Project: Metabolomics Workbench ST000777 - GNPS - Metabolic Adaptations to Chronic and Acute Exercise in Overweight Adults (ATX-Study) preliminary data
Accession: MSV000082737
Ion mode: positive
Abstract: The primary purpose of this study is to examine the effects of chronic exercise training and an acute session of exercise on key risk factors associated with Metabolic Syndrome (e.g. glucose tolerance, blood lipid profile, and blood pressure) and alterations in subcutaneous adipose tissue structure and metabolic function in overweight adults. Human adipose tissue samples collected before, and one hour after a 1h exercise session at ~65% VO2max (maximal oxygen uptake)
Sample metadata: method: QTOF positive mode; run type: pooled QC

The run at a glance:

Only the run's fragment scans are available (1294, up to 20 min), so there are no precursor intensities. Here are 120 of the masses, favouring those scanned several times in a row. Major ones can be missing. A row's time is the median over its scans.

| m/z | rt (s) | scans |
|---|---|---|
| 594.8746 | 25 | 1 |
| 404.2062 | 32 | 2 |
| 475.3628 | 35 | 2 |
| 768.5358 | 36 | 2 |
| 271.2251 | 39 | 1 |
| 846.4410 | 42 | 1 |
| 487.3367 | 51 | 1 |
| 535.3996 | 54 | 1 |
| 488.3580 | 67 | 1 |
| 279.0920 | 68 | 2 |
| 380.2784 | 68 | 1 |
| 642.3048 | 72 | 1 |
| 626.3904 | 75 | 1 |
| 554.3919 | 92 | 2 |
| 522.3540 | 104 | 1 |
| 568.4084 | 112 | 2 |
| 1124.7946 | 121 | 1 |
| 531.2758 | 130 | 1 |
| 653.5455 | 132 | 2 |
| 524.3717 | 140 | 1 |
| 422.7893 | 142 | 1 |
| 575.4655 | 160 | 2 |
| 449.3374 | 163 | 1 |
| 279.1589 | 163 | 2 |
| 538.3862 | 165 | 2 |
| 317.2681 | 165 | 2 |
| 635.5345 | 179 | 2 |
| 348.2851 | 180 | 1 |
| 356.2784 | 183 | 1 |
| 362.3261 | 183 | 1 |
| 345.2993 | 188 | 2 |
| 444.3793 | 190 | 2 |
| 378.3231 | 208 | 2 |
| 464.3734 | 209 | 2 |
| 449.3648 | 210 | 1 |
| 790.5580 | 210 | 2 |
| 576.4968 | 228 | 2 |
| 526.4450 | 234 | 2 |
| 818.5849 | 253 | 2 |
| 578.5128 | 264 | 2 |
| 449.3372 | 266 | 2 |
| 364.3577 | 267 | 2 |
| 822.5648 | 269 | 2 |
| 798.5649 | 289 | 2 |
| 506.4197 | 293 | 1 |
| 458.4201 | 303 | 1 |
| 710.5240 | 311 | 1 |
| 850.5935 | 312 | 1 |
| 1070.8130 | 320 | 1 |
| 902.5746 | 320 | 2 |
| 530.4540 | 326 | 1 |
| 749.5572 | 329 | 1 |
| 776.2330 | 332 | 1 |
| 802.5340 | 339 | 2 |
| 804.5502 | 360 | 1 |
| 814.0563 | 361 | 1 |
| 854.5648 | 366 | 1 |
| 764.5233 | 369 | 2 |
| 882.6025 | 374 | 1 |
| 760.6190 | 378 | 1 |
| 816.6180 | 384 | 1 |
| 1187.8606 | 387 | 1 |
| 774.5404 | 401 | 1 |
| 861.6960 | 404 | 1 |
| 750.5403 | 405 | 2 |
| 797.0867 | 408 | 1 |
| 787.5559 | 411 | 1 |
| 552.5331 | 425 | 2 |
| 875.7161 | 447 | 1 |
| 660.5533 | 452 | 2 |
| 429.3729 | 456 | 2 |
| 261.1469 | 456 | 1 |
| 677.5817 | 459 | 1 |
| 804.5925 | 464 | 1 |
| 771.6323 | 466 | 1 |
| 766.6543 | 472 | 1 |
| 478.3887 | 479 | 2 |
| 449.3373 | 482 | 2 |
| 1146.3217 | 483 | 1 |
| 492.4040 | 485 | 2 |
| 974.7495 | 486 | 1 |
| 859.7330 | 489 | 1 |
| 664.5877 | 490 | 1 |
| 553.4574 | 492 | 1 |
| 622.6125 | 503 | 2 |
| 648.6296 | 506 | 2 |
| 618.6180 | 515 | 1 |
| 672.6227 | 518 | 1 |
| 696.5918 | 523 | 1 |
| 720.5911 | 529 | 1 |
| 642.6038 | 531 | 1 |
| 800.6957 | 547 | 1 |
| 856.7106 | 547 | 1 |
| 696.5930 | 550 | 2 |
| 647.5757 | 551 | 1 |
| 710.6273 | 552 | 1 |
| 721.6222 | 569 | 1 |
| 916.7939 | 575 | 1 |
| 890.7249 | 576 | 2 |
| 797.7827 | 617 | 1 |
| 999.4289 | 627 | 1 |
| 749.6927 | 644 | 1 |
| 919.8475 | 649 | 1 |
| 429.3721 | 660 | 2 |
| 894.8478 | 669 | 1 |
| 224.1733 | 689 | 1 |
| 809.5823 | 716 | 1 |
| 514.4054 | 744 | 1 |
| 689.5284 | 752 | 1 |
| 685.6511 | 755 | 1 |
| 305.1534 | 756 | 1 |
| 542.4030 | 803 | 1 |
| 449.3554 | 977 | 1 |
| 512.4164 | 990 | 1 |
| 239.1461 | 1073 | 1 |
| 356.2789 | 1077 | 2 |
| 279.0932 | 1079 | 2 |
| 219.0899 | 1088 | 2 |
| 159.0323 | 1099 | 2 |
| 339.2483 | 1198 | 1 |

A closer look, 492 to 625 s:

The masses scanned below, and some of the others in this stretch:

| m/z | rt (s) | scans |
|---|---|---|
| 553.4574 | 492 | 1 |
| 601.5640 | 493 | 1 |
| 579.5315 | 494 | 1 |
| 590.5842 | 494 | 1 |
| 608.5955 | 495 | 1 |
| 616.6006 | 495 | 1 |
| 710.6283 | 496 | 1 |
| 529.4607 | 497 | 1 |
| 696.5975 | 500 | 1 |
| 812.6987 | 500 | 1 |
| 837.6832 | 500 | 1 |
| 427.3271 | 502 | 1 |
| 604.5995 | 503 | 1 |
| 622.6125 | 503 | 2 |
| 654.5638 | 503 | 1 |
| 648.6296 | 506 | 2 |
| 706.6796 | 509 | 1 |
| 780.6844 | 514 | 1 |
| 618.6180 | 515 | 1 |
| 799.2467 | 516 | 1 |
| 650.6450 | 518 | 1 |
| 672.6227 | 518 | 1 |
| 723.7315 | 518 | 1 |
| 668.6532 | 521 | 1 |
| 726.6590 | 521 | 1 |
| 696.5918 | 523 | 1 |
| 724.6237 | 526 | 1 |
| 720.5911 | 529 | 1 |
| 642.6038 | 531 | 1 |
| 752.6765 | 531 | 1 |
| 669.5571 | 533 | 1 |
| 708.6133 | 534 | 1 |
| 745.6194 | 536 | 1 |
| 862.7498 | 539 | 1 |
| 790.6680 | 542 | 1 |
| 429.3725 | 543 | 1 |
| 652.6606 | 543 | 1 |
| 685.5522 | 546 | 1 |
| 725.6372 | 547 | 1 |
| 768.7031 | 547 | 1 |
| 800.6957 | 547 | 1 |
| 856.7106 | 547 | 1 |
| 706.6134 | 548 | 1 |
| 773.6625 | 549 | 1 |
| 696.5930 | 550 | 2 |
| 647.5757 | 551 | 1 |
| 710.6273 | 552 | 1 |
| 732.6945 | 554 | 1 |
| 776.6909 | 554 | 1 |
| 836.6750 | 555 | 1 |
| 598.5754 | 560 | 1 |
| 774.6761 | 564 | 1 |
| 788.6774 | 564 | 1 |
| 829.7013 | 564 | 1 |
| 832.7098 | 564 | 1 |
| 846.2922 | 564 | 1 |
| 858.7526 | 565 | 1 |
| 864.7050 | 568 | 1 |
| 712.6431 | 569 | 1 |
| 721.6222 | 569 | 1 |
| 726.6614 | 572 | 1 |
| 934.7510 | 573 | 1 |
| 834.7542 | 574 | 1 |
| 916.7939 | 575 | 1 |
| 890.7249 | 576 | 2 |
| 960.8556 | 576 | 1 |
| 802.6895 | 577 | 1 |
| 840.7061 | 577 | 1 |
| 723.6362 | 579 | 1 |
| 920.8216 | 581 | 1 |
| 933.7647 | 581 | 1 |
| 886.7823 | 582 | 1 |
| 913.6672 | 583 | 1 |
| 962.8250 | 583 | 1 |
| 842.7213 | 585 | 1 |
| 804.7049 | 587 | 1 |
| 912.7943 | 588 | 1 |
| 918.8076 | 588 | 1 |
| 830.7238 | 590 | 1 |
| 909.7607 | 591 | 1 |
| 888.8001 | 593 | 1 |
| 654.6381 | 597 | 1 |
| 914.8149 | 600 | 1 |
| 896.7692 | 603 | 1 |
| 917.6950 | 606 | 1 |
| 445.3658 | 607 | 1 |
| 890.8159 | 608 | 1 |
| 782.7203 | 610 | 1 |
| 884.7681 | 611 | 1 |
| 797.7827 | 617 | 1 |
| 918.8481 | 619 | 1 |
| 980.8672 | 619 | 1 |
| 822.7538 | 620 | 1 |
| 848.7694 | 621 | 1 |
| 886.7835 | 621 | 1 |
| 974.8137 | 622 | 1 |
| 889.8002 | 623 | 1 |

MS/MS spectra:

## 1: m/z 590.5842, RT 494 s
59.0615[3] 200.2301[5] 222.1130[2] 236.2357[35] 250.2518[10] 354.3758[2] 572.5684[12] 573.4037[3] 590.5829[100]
Ion formula C39H76NO2+; adduct and structure open. A better scan would help confirm this.

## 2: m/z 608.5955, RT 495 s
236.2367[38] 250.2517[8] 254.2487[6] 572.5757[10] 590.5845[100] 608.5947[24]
A weak lead: Cer 39:1;O2, C39H77NO3, [M+H]+. Estimated probability 0.62.
Fragment ions:
  608.5947 = precursor
  590.5845 = C39H76NO2+
  572.5757 = C39H74NO+
  254.2487 = C16H32NO+
  250.2517 = C17H32N+
  236.2367 = C16H30N+

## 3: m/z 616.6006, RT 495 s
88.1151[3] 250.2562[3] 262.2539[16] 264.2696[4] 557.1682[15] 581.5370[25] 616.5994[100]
Tentative composition C41H78NO2+.

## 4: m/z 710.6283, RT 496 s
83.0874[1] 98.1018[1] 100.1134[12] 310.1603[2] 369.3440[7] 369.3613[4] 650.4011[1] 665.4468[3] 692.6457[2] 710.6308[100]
Tentative composition C43H84NO6+.

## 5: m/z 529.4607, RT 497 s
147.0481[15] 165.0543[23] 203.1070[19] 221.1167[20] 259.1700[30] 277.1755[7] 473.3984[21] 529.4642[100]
Tentatively CCCCCCCCCCCCCCCCCCOC(=O)C=Cc1cc(C(C)(C)C)c(O)c(C(C)(C)C)c1 or a related isomer (C35H60O3, [M+H]+). Estimated probability 0.67.
Fragment ions:
  529.4642 = precursor
  473.3984 = C31H53O3+
  259.1700 = C17H23O2+
  221.1167 = C13H17O3+
  203.1070 = C13H15O2+
  165.0543 = C9H9O3+

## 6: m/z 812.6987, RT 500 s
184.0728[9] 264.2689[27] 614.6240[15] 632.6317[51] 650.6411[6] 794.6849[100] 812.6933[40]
Ion C48H94NO8+, likely [M+H]+ of C48H93NO8; structure open. Estimated probability 1.00. Class: Sphingolipids.
Fragment ions:
  812.6933 = precursor
  794.6849 = C48H92NO7+
  650.6411 = C42H84NO3+
  632.6317 = C42H82NO2+
  614.6240 = C42H80NO+
  264.2689 = C18H34N+

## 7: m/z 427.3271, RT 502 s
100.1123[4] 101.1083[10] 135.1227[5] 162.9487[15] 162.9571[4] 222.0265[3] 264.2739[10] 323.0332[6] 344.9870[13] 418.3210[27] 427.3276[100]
Fragments with one fitting formula: 101.1083 C5H13N2+, 100.1123 C6H14N+. Formula: undetermined. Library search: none.

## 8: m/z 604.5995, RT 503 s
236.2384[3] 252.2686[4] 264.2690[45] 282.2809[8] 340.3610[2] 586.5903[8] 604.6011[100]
Cer 18:1;O2/22:0, C40H79NO3, [M+H-H2O]+; ceramide by its class-specific fragments.
Fragment ions:
  604.6011 = precursor
  586.5903 = C40H76NO+
  282.2809 = C18H36NO+
  264.2690 = C18H34N+
  252.2686 = C17H34N+
  236.2384 = C16H30N+

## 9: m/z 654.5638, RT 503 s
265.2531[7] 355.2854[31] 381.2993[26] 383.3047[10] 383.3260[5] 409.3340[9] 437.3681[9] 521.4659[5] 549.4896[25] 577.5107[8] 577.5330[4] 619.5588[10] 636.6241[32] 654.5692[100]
Tentative composition C39H76NO6+. A better scan would help confirm this. Estimated probability 0.87.
Fragment ions:
  654.5692 = precursor
  549.4896 = C35H65O4+
  409.3340 = C25H45O4+
  381.2993 = C23H41O4+
  355.2854 = C21H39O4+
  265.2531 = C18H33O+

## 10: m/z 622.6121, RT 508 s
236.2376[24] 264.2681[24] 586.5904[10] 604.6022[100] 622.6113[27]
Comes out with scan 8, and the two masses fit one molecule, C40H79NO3, as [M+H-H2O]+ there and [M+H]+ here. So this ion is probably C40H80NO3+.
Fragment ions:
  622.6113 = precursor
  604.6022 = C40H78NO2+
  586.5904 = C40H76NO+
  264.2681 = C18H34N+
  236.2376 = C16H30N+

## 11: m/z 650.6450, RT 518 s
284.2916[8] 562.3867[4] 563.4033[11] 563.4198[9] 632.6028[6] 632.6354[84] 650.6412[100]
Ion C42H84NO3+, likely [M+H]+ of C42H83NO3; structure open. Estimated probability 0.86. Class: Sphingolipids. A better scan would help confirm this.
Fragment ions:
  650.6412 = precursor
  632.6354 = C42H82NO2+

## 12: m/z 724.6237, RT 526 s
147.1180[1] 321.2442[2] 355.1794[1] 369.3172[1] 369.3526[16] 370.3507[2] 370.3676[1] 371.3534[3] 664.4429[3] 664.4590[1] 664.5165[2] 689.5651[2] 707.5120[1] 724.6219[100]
Tentative composition C47H82NO4+. Estimated probability 0.56.
Fragment ions:
  724.6219 = precursor
  371.3534 = C23H47O3+
  370.3676 = C23H48NO2+
  369.3526 = C27H45+
  369.3172 = C26H41O+
  321.2442 = C20H33O3+

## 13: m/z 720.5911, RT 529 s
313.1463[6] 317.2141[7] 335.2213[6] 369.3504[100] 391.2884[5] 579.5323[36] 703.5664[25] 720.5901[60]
[M+NH4]+ of C47H74O4; best candidate, uncertain: CCCCCC(O)C=CC1C(=O)C=CC1CC=CCCCC(=O)OC1CCC2(C)C(=CCC3C2CCC2(C)C(C(C)CCCC(C)C)CCC32)C1. Estimated probability 0.60. Class: Steroids and steroid derivatives.
Candidates for C47H74O4 [M+NH4]+, with the chance of each:
  CCCCCC(O)C=CC1C(=O)C=CC1CC=CCCCC(=O)OC1CCC2(C)C(=CCC3C2CCC2(C)C(C(C)CCCC(C)C)CCC32)C1 (0.60)
  other (0.40)
Fragment ions:
  720.5901 = precursor
  703.5664 = C47H75O4+
  579.5323 = C37H71O4+
  369.3504 = C27H45+
  335.2213 = C20H31O4+

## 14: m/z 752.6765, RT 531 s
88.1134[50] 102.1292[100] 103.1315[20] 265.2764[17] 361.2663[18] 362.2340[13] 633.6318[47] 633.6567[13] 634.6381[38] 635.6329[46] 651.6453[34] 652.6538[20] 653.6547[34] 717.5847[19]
Tentative composition C46H90NO6+. A better scan would help confirm this.

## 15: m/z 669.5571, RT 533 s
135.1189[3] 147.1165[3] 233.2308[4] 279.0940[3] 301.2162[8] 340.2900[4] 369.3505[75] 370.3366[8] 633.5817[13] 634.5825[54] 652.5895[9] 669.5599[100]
Tentative composition C47H73O2+. A better scan would help confirm this.

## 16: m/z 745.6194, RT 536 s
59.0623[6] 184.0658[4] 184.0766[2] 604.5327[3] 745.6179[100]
Tentative composition C42H86N2O6P+. Estimated probability 0.85.
Fragment ions:
  745.6179 = precursor
  184.0766 = C12H10NO+

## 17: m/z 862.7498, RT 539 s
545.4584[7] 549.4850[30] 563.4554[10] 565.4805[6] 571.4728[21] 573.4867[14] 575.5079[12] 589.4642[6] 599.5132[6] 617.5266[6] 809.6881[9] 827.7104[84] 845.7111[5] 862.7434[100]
Ion C53H100NO7+, likely [M+NH4]+ of C53H96O7; structure open. Estimated probability 0.88.
Fragment ions:
  862.7434 = precursor
  827.7104 = C53H95O6+
  573.4867 = C37H65O4+
  565.4805 = C35H65O5+
  563.4554 = C34H61NO5+•
  549.4850 = C35H65O4+
  545.4584 = C35H61O4+

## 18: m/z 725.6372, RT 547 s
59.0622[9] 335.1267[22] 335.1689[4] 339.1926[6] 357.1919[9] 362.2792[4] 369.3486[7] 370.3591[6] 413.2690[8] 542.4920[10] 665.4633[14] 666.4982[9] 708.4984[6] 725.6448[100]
Tentative composition C43H85N2O6+. This ion alone may not settle the call.

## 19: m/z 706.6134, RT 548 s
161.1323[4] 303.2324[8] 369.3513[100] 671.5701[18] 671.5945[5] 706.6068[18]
Likely the lipid CE 20:4;O (C47H76O3, [M+NH4]+). Estimated probability 0.77.
Fragment ions:
  706.6068 = precursor
  369.3513 = C27H45+
  303.2324 = C20H31O2+
  161.1323 = C12H17+

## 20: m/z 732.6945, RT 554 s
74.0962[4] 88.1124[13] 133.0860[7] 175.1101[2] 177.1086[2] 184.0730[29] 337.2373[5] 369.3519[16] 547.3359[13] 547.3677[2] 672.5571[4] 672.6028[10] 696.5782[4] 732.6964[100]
Fragments with one fitting formula: 88.1124 C5H14N+, 74.0962 C4H12N+. Formula: undetermined. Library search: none.

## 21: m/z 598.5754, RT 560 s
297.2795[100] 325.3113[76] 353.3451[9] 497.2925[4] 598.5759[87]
Formula candidates: C37H76NO4+ 0.72. If C37H76NO4+: fragments: 325.3113 C21H41O2+, 297.2795 C19H37O2+. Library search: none.

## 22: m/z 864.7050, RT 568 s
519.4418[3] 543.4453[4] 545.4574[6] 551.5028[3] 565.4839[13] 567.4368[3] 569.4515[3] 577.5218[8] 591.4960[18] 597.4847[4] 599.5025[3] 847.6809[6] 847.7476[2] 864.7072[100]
Ion formula C55H94NO6+; adduct and structure open. Estimated probability 0.99. Class: Glycerolipids.
Fragment ions:
  864.7072 = precursor
  847.6809 = C55H91O6+
  599.5025 = C39H67O4+
  597.4847 = C39H65O4+
  591.4960 = C37H67O5+
  565.4839 = C35H65O5+
  551.5028 = C35H67O4+
  545.4574 = C35H61O4+
  543.4453 = C38H57NO+•
  519.4418 = C33H59O4+

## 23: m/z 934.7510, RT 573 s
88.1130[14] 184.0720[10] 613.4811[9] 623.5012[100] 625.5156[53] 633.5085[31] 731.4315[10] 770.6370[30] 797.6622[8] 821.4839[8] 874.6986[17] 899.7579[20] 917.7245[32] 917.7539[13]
Neutral losses: NH3 to 917.7245. Fragments with one fitting formula: 88.1130 C5H14N+. Formula: undetermined. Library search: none.

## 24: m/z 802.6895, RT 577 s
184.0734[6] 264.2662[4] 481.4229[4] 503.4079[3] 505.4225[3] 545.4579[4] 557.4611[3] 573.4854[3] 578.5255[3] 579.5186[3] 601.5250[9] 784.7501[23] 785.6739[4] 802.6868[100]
Tentative composition C50H92NO6+.

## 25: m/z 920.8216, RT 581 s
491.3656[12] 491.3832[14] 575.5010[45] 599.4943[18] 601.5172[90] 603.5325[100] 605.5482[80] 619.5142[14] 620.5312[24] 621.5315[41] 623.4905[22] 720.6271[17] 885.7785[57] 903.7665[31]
Tentative composition C57H110NO7+. Estimated probability 0.80.
Fragment ions:
  720.6271 = C45H84O6+•
  623.4905 = C37H67O7+
  621.5315 = C38H71NO5+•
  619.5142 = C38H69NO5+•
  605.5482 = C39H73O4+
  603.5325 = C39H71O4+
  575.5010 = C37H67O4+

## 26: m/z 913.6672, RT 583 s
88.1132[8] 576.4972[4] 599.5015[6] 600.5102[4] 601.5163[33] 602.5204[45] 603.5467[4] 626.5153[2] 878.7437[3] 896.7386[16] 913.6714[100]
Tentative composition C57H94KO6+.
Fragment ions:
  913.6714 = precursor
  602.5204 = C41H71K+•
  601.5163 = C39H69O4+
  599.5015 = C39H67O4+

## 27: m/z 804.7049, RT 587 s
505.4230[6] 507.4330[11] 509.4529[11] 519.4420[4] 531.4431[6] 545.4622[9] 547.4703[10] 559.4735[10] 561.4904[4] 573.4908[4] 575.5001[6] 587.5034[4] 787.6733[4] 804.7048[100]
Ion formula C50H94NO6+; adduct and structure open. Estimated probability 0.98. Class: Glycerolipids.
Fragment ions:
  804.7048 = precursor
  587.5034 = C38H67O4+
  575.5001 = C37H67O4+
  573.4908 = C37H65O4+
  561.4904 = C36H65O4+
  559.4735 = C36H63O4+
  547.4703 = C35H63O4+
  531.4431 = C34H59O4+
  519.4420 = C33H59O4+
  505.4230 = C32H57O4+

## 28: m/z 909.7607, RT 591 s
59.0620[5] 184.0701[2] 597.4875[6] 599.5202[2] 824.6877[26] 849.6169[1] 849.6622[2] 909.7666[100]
Tentative composition C57H101N2O6+. This ion alone may not settle the call. Estimated probability 0.58.
Fragment ions:
  909.7666 = precursor
  824.6877 = C56H90NO3+

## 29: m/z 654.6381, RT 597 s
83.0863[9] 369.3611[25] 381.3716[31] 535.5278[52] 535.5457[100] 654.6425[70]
Tentative composition C41H84NO4+. Estimated probability 0.72.
Candidates for C41H80O4 [M+NH4]+, with the chance of each:
  [(4S)-2-oxopentadecan-4-yl] (3R)-3-dodecoxytetradecanoate, CCCCCCCCCCCCOC(CCCCCCCCCCC)CC(=O)OC(CCCCCCCCCCC)CC(C)=O (0.11)
  other (0.89)
Fragment ions:
  654.6425 = precursor
  535.5457 = C36H71O2+
  381.3716 = C25H49O2+
  83.0863 = C6H11+

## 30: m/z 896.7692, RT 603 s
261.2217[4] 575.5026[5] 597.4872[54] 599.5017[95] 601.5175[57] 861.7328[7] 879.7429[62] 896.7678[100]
triacylglycerol; TG 54:6; C57H98O6; [M+NH4]+.
Fragment ions:
  896.7678 = precursor
  879.7429 = C57H99O6+
  861.7328 = C57H97O5+
  601.5175 = C39H69O4+
  599.5017 = C39H67O4+
  597.4872 = C39H65O4+
  575.5026 = C37H67O4+
  261.2217 = C18H29O+

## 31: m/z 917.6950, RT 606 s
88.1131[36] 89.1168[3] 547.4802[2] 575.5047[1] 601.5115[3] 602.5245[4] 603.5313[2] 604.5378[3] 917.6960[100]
Elutes with scan 30, and together they fit one molecule, C57H98O6, as [M+NH4]+ there and [M+K]+ here. That would make the ion C57H98KO6+.

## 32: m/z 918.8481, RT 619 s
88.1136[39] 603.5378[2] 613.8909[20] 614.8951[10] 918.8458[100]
Tentative composition C58H112NO6+.

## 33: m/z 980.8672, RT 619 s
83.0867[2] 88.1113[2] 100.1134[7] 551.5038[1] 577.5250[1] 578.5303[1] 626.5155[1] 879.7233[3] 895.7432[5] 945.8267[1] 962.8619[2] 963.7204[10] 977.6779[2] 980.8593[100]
Neutral losses: H2O to 962.8619. Fragments with one fitting formula: 88.1113 C5H14N+. Formula: undetermined. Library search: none.

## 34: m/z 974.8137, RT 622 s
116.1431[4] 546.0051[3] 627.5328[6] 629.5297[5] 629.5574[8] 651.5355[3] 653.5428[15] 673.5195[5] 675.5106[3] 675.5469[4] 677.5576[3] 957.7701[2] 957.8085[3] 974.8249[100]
Ion formula C63H108NO6+; adduct and structure open. Estimated probability 0.90. Class: Glycerolipids.
Fragment ions:
  974.8249 = precursor
  677.5576 = C41H75NO6+•
  675.5469 = C41H73NO6+•
  673.5195 = C45H69O4+
  651.5355 = C43H71O4+
  629.5297 = C44H69O2+
  627.5328 = C41H71O4+

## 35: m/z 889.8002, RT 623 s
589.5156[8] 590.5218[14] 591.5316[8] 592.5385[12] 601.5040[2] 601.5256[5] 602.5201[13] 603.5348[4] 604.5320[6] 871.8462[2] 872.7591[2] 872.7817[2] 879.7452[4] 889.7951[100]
Tentative composition C55H105N2O6+. This ion alone may not settle the call. Estimated probability 0.62.
Fragment ions:
  889.7951 = precursor
  604.5320 = C38H70NO4+
  601.5040 = C38H67NO4+•

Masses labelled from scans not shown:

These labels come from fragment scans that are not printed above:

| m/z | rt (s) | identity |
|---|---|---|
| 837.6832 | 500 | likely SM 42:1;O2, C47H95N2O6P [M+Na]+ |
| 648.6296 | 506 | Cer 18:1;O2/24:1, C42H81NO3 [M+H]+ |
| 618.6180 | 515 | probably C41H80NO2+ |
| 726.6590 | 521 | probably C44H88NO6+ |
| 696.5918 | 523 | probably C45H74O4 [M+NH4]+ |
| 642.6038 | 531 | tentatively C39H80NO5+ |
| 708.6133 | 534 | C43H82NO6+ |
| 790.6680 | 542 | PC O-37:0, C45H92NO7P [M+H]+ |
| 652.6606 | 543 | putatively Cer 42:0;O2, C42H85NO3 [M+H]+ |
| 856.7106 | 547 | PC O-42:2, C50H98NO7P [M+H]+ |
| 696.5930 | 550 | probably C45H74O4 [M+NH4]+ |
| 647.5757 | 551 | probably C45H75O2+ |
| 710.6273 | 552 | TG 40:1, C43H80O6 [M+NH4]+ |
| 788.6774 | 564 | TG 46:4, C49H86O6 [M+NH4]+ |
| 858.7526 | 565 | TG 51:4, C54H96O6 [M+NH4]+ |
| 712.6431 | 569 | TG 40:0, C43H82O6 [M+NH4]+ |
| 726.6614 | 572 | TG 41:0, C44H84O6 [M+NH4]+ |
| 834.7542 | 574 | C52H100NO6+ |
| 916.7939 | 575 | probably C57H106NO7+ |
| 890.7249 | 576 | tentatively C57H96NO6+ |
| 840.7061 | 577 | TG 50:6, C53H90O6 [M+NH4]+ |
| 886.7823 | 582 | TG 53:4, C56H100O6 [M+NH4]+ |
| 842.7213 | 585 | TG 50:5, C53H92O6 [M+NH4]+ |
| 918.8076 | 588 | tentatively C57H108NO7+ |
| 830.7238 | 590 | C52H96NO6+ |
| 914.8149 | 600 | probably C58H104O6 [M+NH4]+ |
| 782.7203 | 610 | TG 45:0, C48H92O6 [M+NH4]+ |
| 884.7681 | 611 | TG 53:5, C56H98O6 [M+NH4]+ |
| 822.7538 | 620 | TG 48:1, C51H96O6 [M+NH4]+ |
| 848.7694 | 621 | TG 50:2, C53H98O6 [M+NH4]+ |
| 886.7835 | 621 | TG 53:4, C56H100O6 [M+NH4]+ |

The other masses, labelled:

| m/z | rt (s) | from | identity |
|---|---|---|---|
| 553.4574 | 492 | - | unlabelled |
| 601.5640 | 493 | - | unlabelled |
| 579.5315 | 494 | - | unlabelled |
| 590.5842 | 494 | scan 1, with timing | probably [M+H-H2O]+ of the molecule that gives 608.5955 (tentatively Cer 39:1;O2) |
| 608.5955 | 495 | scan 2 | tentatively Cer 39:1;O2, C39H77NO3 [M+H]+ |
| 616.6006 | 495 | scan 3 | tentatively C41H78NO2+ |
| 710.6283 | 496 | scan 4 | tentatively C43H84NO6+ |
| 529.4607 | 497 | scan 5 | tentatively CCCCCCCCCCCCCCCCCCOC(=O)C=Cc1cc(C(C)(C)C)c(O)c(C(C)(C)C)c1 or an isomer, C35H60O3 [M+H]+, usually a lab contaminant |
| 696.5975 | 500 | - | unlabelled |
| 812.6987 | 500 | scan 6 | probably C48H93NO8 [M+H]+ |
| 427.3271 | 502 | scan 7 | unlabelled |
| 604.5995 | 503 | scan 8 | Cer 18:1;O2/22:0, C40H79NO3 [M+H-H2O]+ |
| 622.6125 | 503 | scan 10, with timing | probably [M+H]+ of the molecule that gives 604.5995 (Cer 18:1;O2/22:0) |
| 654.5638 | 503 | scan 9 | tentatively C39H76NO6+ |
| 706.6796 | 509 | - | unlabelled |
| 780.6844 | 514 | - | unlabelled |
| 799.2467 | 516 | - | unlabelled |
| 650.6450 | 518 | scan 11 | probably C42H83NO3 [M+H]+ |
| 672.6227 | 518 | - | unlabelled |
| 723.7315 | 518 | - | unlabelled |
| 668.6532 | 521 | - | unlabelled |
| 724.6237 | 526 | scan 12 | tentatively C47H82NO4+ |
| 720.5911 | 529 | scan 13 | tentatively CCCCCC(O)C=CC1C(=O)C=CC1CC=CCCCC(=O)OC1CCC2(C)C(=CCC3C2CCC2(C)C(C(C)CCCC(C)C)CCC32)C1, C47H74O4 [M+NH4]+ |
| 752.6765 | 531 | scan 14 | tentatively C46H90NO6+ |
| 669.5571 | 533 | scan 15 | tentatively C47H73O2+ |
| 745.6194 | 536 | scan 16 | tentatively C42H86N2O6P+ |
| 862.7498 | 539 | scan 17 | probably C53H96O7 [M+NH4]+ |
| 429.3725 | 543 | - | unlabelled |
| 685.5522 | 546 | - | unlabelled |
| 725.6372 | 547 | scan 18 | tentatively C43H85N2O6+ |
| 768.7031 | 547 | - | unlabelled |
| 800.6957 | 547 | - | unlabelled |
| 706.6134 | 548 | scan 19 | likely CE 20:4;O, C47H76O3 [M+NH4]+ |
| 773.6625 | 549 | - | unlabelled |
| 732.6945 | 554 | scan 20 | unlabelled |
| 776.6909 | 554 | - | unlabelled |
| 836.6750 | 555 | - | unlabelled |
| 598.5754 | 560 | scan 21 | unlabelled |
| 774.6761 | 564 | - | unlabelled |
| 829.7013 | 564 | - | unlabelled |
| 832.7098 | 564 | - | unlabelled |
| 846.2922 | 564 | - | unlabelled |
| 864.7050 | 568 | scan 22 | C55H94NO6+ |
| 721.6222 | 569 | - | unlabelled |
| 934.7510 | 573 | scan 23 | unlabelled |
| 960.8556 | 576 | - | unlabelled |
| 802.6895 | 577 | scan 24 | tentatively C50H92NO6+ |
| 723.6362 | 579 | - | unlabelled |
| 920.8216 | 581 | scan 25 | tentatively C57H110NO7+ |
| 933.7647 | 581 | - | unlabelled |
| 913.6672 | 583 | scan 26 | tentatively C57H94KO6+ |
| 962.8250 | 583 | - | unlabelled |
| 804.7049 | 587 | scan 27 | C50H94NO6+ |
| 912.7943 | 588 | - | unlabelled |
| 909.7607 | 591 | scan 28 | tentatively C57H101N2O6+ |
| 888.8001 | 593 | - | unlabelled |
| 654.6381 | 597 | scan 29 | tentatively C41H84NO4+ |
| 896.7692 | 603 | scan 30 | TG 54:6, C57H98O6 [M+NH4]+ |
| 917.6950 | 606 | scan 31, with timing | probably [M+K]+ of the molecule that gives 896.7692 (TG 54:6) |
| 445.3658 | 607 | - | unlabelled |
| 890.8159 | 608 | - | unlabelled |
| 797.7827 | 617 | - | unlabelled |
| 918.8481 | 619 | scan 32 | tentatively C58H112NO6+ |
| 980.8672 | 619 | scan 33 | unlabelled |
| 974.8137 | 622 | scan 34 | C63H108NO6+ |
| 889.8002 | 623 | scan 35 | tentatively C55H105N2O6+ |

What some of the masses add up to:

- At 495 s, 2 masses probably come from one molecule, tentatively Cer 39:1;O2 (C39H77NO3): 608.5955 [M+H]+ and 590.5842 [M+H-H2O]+.
- At 503 s, 2 masses probably come from one molecule, Cer 18:1;O2/22:0 (C40H79NO3): 604.5995 [M+H-H2O]+ and 622.6125 [M+H]+.
- At 603 s, 2 masses probably come from one molecule, TG 54:6 (C57H98O6): 896.7692 [M+NH4]+ and 917.6950 [M+K]+.